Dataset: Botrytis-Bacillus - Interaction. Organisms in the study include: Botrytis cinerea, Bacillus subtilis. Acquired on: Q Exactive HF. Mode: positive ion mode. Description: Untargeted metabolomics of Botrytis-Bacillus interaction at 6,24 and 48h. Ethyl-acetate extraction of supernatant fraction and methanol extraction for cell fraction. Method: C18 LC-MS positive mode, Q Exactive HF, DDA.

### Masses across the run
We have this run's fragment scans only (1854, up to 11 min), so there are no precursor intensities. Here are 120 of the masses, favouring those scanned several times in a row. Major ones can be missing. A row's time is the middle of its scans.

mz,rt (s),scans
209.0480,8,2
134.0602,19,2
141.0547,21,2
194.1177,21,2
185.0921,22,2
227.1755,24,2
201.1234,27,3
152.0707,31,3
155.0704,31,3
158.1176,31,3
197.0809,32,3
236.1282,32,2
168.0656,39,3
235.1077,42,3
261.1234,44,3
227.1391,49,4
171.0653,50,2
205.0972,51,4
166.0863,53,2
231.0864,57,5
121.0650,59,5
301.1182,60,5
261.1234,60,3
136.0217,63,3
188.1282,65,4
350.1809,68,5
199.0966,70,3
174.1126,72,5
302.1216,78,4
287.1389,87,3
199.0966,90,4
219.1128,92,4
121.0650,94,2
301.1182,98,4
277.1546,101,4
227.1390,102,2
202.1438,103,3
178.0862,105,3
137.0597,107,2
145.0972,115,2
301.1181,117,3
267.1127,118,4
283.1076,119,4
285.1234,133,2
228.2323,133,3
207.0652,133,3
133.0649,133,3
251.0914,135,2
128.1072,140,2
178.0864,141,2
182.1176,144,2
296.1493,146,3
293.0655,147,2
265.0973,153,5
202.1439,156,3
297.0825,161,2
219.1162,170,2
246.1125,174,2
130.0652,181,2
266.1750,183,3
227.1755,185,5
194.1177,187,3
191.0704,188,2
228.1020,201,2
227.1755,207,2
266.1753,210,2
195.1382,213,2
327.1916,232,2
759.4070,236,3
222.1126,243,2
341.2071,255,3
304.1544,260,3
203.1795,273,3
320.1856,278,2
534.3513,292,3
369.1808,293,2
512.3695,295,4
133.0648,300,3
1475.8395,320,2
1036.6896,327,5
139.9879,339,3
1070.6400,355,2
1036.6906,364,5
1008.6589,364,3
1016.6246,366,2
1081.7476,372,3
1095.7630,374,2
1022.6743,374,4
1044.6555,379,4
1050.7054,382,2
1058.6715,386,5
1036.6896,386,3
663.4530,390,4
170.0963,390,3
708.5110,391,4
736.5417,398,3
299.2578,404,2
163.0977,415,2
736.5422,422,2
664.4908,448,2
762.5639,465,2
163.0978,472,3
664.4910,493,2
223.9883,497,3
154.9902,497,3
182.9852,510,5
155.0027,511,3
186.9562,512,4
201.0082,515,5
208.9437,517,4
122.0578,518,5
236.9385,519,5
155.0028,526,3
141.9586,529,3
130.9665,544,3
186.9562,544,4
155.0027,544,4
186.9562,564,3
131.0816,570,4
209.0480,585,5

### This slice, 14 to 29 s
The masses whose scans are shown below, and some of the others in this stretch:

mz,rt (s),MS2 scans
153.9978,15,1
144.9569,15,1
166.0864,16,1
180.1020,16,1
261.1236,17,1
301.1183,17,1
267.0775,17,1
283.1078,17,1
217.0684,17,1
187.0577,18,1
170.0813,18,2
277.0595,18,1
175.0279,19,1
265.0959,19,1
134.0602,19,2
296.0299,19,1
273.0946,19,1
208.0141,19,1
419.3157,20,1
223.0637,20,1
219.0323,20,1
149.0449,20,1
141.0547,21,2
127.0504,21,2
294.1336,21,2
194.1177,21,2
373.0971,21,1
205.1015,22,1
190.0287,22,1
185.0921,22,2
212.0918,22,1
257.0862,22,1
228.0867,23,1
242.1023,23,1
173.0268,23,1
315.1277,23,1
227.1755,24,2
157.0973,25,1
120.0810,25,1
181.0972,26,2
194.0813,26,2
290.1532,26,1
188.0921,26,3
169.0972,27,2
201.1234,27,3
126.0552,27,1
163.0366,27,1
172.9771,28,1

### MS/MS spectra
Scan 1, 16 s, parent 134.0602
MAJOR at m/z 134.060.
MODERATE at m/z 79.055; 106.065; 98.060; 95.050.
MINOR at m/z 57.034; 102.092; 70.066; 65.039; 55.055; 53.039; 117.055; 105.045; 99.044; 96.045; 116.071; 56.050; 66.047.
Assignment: Composition C8H8NO+; not identified further. Confidence 1.00.
Peak formulas, by exact mass:
- 53.039 C4H5+ (loss of C4H3NO)
- 57.034 C3H5O+ (loss of C5H3N)
- 65.039 C5H5+ (loss of C3H3NO)
- 79.055 C6H7+ (loss of C2HNO)
- 95.050 C6H7O+ (loss of C2HN)
- 96.045 C5H6NO+ (loss of C3H2)
- 106.065 C7H8N+ (loss of CO)
- 134.060 precursor

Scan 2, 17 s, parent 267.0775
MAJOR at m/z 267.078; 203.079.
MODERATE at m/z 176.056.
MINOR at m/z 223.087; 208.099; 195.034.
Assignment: Ion C10H16N2NaO3S+, likely [M+Na]+ of C10H16N2O3S; structure open. This ion alone may not settle the call. Confidence 0.90.
Peak formulas, by exact mass:
- 176.056 C7H9N2NaO2+•
- 203.079 C9H12N2NaO2+ (loss of CH4OS)
- 267.078 precursor

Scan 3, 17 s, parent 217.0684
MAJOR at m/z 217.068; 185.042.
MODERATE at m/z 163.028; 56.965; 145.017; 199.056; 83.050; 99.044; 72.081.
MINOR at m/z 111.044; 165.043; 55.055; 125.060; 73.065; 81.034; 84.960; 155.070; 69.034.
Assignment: Ion C7H14NaO6+, likely [M+Na]+ of C7H14O6; structure open. Confidence 0.97.
Possible structures for C7H14O6 [M+Na]+ (probability):
- Methyl beta-galactoside, COC1OC(CO)C(O)C(O)C1O 10%
- methyl alpha-fructofuranoside, COC1(CO)OC(CO)C(O)C1O 5%
- 3-O-Methyl-Beta-Glucopyranose, COC1C(O)C(O)OC(CO)C1O 5%
- Methyl alpha-glucofuranoside, COC1OC(C(O)CO)C(O)C1O 4%
- 3,5-bis(hydroxymethyl)-2-methoxyoxolane-3,4-diol, COC1OC(CO)C(O)C1(O)CO 4%
- something else 72%
Peak formulas, by exact mass:
- 55.055 C4H7+ (loss of C3H7NaO6)
- 69.034 C4H5O+
- 73.065 C4H9O+ (loss of C3H5NaO5)
- 81.034 C5H5O+
- 83.050 C5H7O+
- 99.044 C5H7O2+
- 111.044 C6H7O2+
- 125.060 C7H9O2+
- 185.042 C6H10NaO5+ (loss of CH4O)
- 217.068 precursor

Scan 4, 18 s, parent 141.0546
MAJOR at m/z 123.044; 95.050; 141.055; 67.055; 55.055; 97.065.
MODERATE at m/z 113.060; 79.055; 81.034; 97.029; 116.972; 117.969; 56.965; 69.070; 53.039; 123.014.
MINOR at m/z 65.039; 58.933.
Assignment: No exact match. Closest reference: 4-Hydroxybenzoic acid, O=C(O)c1ccc(O)cc1 ([M+H]+ 139.0390), shifted by +2.0157 (+H2). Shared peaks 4, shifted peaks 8. Formula C7H8O3, [M+H]+. Probably two more hydrogens (a reduced form); the site is not known. The formula is firmer than the structure.
Peak formulas, by exact mass:
- 53.039 C4H5+ (loss of C3H4O3)
- 55.055 C4H7+ (loss of C3H2O3)
- 65.039 C5H5+ (loss of C2H4O3)
- 67.055 C5H7+ (loss of C2H2O3)
- 69.070 C5H9+ (loss of C2O3)
- 79.055 C6H7+ (loss of CH2O3)
- 81.034 C5H5O+ (loss of C2H4O2)
- 95.050 C6H7O+ (loss of CH2O2)
- 97.065 C6H9O+ (loss of CO2)
- 113.060 C6H9O2+ (loss of CO)
- 123.044 C7H7O2+ (loss of H2O)
- 141.055 precursor

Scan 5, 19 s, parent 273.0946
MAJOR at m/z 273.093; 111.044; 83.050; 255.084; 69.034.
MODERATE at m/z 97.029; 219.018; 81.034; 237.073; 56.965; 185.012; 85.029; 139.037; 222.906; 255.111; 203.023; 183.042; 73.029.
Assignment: Best ion formula, uncertain: C10H18NaO7+. A better scan would help confirm this. Confidence 0.79.
Peak formulas, by exact mass:
- 69.034 C4H5O+
- 73.029 C3H5O2+
- 81.034 C5H5O+
- 83.050 C5H7O+ (loss of C5H11NaO6)
- 85.029 C4H5O2+ (loss of C6H13NaO5)
- 97.029 C5H5O2+
- 111.044 C6H7O2+
- 139.037 C5H8NaO3+ (loss of C5H10O4)
- 255.084 C10H16NaO6+ (loss of H2O)
- 273.093 precursor

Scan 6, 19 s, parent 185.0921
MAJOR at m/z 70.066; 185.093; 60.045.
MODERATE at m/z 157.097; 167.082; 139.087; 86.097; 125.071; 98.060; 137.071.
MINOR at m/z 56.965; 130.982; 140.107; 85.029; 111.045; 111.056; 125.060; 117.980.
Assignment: Composition C8H13N2O3+; not identified further. Confidence 1.00.
Possible structures for C8H12N2O3 [M+H]+ (probability):
- O=C1NC(CO)C(=O)N2CCCC12 47%
- something else 53%
Peak formulas, by exact mass:
- 60.045 C2H6NO+ (loss of C6H7NO2)
- 70.066 C4H8N+ (loss of C4H5NO3)
- 85.029 C4H5O2+ (loss of C4H8N2O)
- 86.097 C5H12N+ (loss of C3HNO3)
- 98.060 C5H8NO+ (loss of C3H5NO2)
- 125.071 C6H9N2O+ (loss of C2H4O2)
- 137.071 C7H9N2O+ (loss of CH4O2)
- 139.087 C7H11N2O+ (loss of CH2O2)
- 157.097 C7H13N2O2+ (loss of CO)
- 167.082 C8H11N2O2+ (loss of H2O)
- 185.093 precursor

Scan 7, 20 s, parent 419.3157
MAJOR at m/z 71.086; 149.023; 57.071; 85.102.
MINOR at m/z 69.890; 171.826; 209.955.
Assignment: Ion C26H43O4+, likely [M+H]+ of C26H42O4; structure open. Confidence 0.98. Class: Benzene and substituted derivatives.
Peak formulas, by exact mass:
- 57.071 C4H9+
- 71.086 C5H11+
- 85.102 C6H13+
- 149.023 C8H5O3+

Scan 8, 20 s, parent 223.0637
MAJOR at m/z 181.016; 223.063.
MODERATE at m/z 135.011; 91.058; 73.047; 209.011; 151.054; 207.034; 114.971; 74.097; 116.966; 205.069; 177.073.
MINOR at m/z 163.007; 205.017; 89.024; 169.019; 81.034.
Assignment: Losses from the precursor: C3H6 to 181.016. No confident formula. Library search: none.

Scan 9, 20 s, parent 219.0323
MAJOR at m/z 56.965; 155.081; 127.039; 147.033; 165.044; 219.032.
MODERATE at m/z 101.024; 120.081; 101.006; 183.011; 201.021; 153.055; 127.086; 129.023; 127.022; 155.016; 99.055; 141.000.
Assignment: Losses from the precursor: H2O to 201.021, 2 H2O to 183.011. By mass alone: 127.039 C6H7O3+, 101.024 C4H5O3+. No confident formula. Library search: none.

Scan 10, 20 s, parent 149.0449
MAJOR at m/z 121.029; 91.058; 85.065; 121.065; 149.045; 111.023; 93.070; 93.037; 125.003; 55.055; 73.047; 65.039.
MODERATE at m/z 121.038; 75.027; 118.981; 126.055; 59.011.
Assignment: By mass alone: 126.055 C6H8NO2+. No confident formula. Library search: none.

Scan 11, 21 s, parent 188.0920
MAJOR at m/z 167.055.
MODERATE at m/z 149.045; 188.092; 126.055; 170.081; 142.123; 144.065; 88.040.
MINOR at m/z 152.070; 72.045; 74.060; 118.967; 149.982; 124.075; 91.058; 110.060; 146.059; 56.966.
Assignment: Reads as siloxane background ion. Confidence 0.95.

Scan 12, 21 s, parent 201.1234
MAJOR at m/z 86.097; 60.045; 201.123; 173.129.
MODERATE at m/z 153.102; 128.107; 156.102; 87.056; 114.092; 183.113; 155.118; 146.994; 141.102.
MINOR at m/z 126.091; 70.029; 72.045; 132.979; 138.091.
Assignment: Composition C9H17N2O3+; not identified further. Confidence 1.00.
Peak formulas, by exact mass:
- 60.045 C2H6NO+ (loss of C7H11NO2)
- 86.097 C5H12N+ (loss of C4H5NO3)
- 87.056 C3H7N2O+ (loss of C6H10O2)
- 114.092 C6H12NO+ (loss of C3H5NO2)
- 126.091 C7H12NO+ (loss of C2H5NO2)
- 128.107 C7H14NO+ (loss of C2H3NO2)
- 141.102 C7H13N2O+ (loss of C2H4O2)
- 153.102 C8H13N2O+ (loss of CH4O2)
- 155.118 C8H15N2O+ (loss of CH2O2)
- 156.102 C8H14NO2+ (loss of CH3NO)
- 173.129 C8H17N2O2+ (loss of CO)
- 183.113 C9H15N2O2+ (loss of H2O)
- 201.123 precursor

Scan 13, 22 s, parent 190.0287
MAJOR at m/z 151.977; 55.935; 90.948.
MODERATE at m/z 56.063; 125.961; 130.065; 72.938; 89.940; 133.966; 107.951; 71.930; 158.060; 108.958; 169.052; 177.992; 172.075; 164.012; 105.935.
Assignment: Reads as inorganic or metal-containing ion. Confidence 0.80.

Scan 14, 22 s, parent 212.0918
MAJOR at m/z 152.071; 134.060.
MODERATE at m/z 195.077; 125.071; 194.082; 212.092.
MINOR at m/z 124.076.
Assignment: Ion C10H14NO4+, likely [M+H]+ of C10H13NO4; structure open. Confidence 0.99.
Possible structures for C10H13NO4 [M+H]+ (probability):
- CC(=O)OCc1c(CO)cnc(C)c1O 8%
- CC(=O)OCc1cnc(C)c(O)c1CO (in silico) 3%
- something else 89%
Peak formulas, by exact mass:
- 134.060 C8H8NO+ (loss of C2H6O3)
- 152.071 C8H10NO2+ (loss of C2H4O2)
- 194.082 C10H12NO3+ (loss of H2O)
- 212.092 precursor

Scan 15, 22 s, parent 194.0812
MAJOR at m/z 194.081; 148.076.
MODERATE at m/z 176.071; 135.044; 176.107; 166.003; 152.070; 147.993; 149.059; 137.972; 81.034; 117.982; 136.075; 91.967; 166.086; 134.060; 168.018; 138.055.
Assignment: Composition C10H12NO3+; not identified further. Confidence 0.99.
Peak formulas, by exact mass:
- 81.034 C5H5O+ (loss of C5H7NO2)
- 134.060 C8H8NO+ (loss of C2H4O2)
- 135.044 C8H7O2+ (loss of C2H5NO)
- 136.075 C8H10NO+ (loss of C2H2O2)
- 138.055 C7H8NO2+ (loss of C3H4O)
- 148.076 C9H10NO+ (loss of CH2O2)
- 149.059 C9H9O2+ (loss of CH3NO)
- 152.070 C8H10NO2+ (loss of C2H2O)
- 166.086 C9H12NO2+ (loss of CO)
- 176.071 C10H10NO2+ (loss of H2O)
- 194.081 precursor

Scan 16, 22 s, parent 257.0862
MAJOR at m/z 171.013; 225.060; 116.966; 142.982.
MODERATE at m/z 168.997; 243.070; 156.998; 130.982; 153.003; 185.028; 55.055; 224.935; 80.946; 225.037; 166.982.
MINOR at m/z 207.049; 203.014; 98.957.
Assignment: Losses from the precursor: CH4O to 225.060. By mass alone: 55.055 C4H7+. No confident formula. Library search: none.

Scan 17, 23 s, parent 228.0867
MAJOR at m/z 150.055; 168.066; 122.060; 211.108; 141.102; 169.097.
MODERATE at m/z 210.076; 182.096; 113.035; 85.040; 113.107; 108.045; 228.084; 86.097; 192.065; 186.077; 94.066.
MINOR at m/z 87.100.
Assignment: Ion C10H14NO5+, likely [M+H]+ of C10H13NO5; structure open. Confidence 0.96.
Peak formulas, by exact mass:
- 94.066 C6H8N+ (loss of C4H6O5)
- 108.045 C6H6NO+ (loss of C4H8O4)
- 122.060 C7H8NO+ (loss of C3H6O4)
- 150.055 C8H8NO2+ (loss of C2H6O3)
- 168.066 C8H10NO3+ (loss of C2H4O2)
- 186.077 C8H12NO4+ (loss of C2H2O)
- 192.065 C10H10NO3+ (loss of 2 H2O)
- 210.076 C10H12NO4+ (loss of H2O)

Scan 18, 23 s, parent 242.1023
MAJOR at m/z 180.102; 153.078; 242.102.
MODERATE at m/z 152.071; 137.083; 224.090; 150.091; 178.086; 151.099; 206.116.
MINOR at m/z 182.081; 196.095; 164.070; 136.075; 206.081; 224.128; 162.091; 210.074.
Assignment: Ion C11H16NO5+, likely [M+H]+ of C11H15NO5; structure open. Confidence 0.91.
Possible structures for C11H15NO5 [M+H]+ (probability):
- Cc1ncc(COC(=O)C(C)O)c(CO)c1O 10%
- COc1ncc(C(O)C(O)CC(=O)O)cc1C 4%
- Cc1ncc(CC(C)(O)C(=O)O)c(CO)c1O (in silico) 4%
- something else 82%
Peak formulas, by exact mass:
- 136.075 C8H10NO+ (loss of C3H6O4)
- 137.083 C8H11NO+•
- 150.091 C9H12NO+ (loss of C2H4O4)
- 152.071 C8H10NO2+ (loss of C3H6O3)
- 153.078 C8H11NO2+•
- 164.070 C9H10NO2+ (loss of C2H6O3)
- 178.086 C10H12NO2+ (loss of CH2O2 + H2O)
- 180.102 C10H14NO2+ (loss of CH2O3)
- 182.081 C9H12NO3+ (loss of C2H4O2)
- 242.102 precursor

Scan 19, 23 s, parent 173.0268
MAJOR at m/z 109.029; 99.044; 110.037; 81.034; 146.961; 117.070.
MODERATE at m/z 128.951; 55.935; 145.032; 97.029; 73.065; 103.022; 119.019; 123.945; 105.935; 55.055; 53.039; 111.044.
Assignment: Best ion formula, uncertain: C7H9O3S+. Confidence 0.60.
Possible structures for C7H8O3S [M+H]+ (probability):
- 5-(methylsulfinylmethyl)furan-2-carbaldehyde, CS(=O)Cc1ccc(C=O)o1 28%
- something else 72%
Peak formulas, by exact mass:
- 53.039 C4H5+ (loss of C3H4O3S)
- 55.055 C4H7+ (loss of C3H2O3S)
- 73.065 C4H9O+ (loss of C3O2S)
- 81.034 C5H5O+ (loss of C2H4O2S)
- 97.029 C5H5O2+ (loss of C2H4OS)
- 99.044 C5H7O2+ (loss of C2H2OS)
- 103.022 C4H7OS+ (loss of C3H2O2)
- 109.029 C6H5O2+ (loss of CH4OS)
- 110.037 C6H6O2+•
- 111.044 C6H7O2+ (loss of CH2OS)
- 145.032 C6H9O2S+ (loss of CO)

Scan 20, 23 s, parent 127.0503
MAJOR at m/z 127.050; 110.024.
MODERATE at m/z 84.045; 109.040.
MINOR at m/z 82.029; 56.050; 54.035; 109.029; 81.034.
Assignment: [M+H]+, C5H6N2O2, c1(O)ncc(C)c(O)n1, Thymine [level 2] No standard was run, so an isomer is possible.
Peak formulas, by exact mass:
- 54.035 C3H4N+ (loss of C2H3NO2)
- 56.050 C3H6N+ (loss of C2HNO2)
- 82.029 C4H4NO+ (loss of CH3NO)
- 84.045 C4H6NO+ (loss of HNCO)
- 109.040 C5H5N2O+ (loss of H2O)
- 110.024 C5H4NO2+ (loss of NH3)
- 127.050 precursor

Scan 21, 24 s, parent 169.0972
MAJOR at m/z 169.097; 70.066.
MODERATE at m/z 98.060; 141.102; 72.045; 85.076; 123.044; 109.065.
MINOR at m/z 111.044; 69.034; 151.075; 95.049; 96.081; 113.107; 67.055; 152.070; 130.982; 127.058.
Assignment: Composition C8H13N2O2+; not identified further. Confidence 1.00. Class: Carboxylic acids and derivatives. Possibly formed in the source.
Peak formulas, by exact mass:
- 70.066 C4H8N+ (loss of C4H5NO2)
- 72.045 C3H6NO+ (loss of C5H7NO)
- 85.076 C4H9N2+ (loss of C4H4O2)
- 98.060 C5H8NO+ (loss of C3H5NO)
- 109.065 C7H9O+ (loss of CH4N2O)
- 123.044 C7H7O2+ (loss of CH6N2)
- 141.102 C7H13N2O+ (loss of CO)
- 169.097 precursor

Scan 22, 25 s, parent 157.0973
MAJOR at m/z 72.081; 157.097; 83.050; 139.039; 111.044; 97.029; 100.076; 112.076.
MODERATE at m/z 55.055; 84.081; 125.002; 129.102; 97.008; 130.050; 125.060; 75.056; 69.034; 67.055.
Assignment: Ion C7H13N2O2+, likely [M+H]+ of C7H12N2O2; structure open. Confidence 0.86. Class: Carboxylic acids and derivatives.
Possible structures for C7H12N2O2 [M+H]+ (probability):
- CC(C)C1NC(=O)CNC1=O 13%
- 3-propylpiperazine-2,5-dione, CCCC1NC(=O)CNC1=O 3%
- something else 84%
Peak formulas, by exact mass:
- 55.055 C4H7+ (loss of C3H6N2O2)
- 67.055 C5H7+ (loss of C2H6N2O2)
- 69.034 C4H5O+ (loss of C3H8N2O)
- 72.081 C4H10N+ (loss of C3H3NO2)
- 75.056 C2H7N2O+ (loss of C5H6O)
- 83.050 C5H7O+ (loss of C2H6N2O)
- 84.081 C5H10N+ (loss of C2H3NO2)
- 97.029 C5H5O2+ (loss of C2H8N2)
- 100.076 C5H10NO+ (loss of C2H3NO)
- 111.044 C6H7O2+ (loss of CH6N2)
- 112.076 C6H10NO+ (loss of CH3NO)
- 129.102 C6H13N2O+ (loss of CO)
- 157.097 precursor

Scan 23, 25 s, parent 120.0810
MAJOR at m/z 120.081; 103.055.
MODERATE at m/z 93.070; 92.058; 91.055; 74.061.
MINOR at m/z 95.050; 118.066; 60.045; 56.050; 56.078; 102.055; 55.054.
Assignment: Composition C8H10N+; not identified further. Confidence 1.00.
Peak formulas, by exact mass:
- 56.050 C3H6N+ (loss of C5H4)
- 91.055 C7H7+ (loss of CH3N)
- 93.070 C7H9+ (loss of HCN)
- 103.055 C8H7+ (loss of NH3)
- 120.081 precursor

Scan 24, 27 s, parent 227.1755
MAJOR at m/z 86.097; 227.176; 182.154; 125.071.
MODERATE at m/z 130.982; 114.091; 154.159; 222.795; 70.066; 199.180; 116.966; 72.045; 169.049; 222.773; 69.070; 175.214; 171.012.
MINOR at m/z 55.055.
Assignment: Composition C12H23N2O2+; not identified further. Confidence 0.99. Class: Carboxylic acids and derivatives.
Possible structures (probability):
- Cyclo-(Leu-Ile), CCC(C)C1N=C(O)C(CC(C)C)N=C1O as [M+H]+ 13%
- Leucylleucine, CC(C)CC(N)C(=O)NC(CC(C)C)C(=O)O as [M+H-H2O]+ 10%
- Cyclo(L-leucyl-leucyl), CC(C)CC1NC(=O)C(CC(C)C)NC1=O as [M+H]+ 7%
- something else 70%
Peak formulas, by exact mass:
- 55.055 C4H7+ (loss of C8H16N2O2)
- 69.070 C5H9+ (loss of C7H14N2O2)
- 70.066 C4H8N+ (loss of C8H15NO2)
- 72.045 C3H6NO+ (loss of C9H17NO)
- 86.097 C5H12N+ (loss of C7H11NO2)
- 114.091 C6H12NO+ (loss of C6H11NO)
- 125.071 C6H9N2O+ (loss of C6H14O)
- 154.159 C10H20N+ (loss of C2H3NO2)
- 182.154 C11H20NO+ (loss of CH3NO)
- 199.180 C11H23N2O+ (loss of CO)
- 227.176 precursor

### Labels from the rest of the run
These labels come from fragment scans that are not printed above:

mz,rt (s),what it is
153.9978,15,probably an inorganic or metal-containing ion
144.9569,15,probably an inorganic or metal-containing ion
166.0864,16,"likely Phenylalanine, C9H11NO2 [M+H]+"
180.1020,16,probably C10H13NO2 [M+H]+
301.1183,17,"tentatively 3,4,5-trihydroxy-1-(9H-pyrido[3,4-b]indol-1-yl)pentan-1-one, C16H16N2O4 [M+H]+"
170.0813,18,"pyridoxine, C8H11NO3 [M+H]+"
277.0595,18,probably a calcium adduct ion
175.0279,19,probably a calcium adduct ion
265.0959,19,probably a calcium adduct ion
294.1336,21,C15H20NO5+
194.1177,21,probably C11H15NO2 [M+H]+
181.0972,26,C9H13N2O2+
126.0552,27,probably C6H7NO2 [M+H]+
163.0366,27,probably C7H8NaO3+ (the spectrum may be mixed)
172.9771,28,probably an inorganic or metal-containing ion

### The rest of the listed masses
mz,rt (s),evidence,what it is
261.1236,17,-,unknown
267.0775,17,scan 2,probably C10H16N2O3S [M+Na]+
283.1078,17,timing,probably [M+H-H2O]+ of the molecule that gives 301.1183 (C16H16N2O4)
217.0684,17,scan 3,probably C7H14O6 [M+Na]+
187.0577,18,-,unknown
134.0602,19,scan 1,C8H8NO+
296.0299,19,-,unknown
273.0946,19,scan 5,tentatively C10H18NaO7+
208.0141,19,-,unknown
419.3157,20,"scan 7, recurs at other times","probably C26H42O4 [M+H]+ (perhaps background, or a peak's tail)"
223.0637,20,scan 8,unknown
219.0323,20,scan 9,unknown
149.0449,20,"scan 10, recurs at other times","unknown (perhaps background, or a peak's tail)"
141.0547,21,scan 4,probably C7H8O3 [M+H]+
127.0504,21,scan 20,"putatively Thymine, C5H6N2O2 [M+H]+"
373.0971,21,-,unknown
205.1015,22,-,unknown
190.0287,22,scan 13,probably an inorganic or metal-containing ion
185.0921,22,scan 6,C8H13N2O3+
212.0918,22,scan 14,probably C10H13NO4 [M+H]+
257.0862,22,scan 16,unknown
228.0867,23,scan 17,probably C10H13NO5 [M+H]+
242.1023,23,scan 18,probably C11H15NO5 [M+H]+
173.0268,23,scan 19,tentatively C7H9O3S+
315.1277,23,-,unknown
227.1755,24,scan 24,C12H23N2O2+
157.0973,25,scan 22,probably C7H12N2O2 [M+H]+
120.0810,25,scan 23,C8H10N+
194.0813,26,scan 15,C10H12NO3+
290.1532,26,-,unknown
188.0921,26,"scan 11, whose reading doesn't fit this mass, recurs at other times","unknown (perhaps background, or a peak's tail)"
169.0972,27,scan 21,C8H13N2O2+
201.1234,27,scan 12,C9H17N2O3+

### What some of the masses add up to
- At 17 s, 2 masses probably come from one molecule, tentatively 3,4,5-trihydroxy-1-(9H-pyrido[3,4-b]indol-1-yl)pentan-1-one (C16H16N2O4): 301.1183 [M+H]+ and 283.1078 [M+H-H2O]+.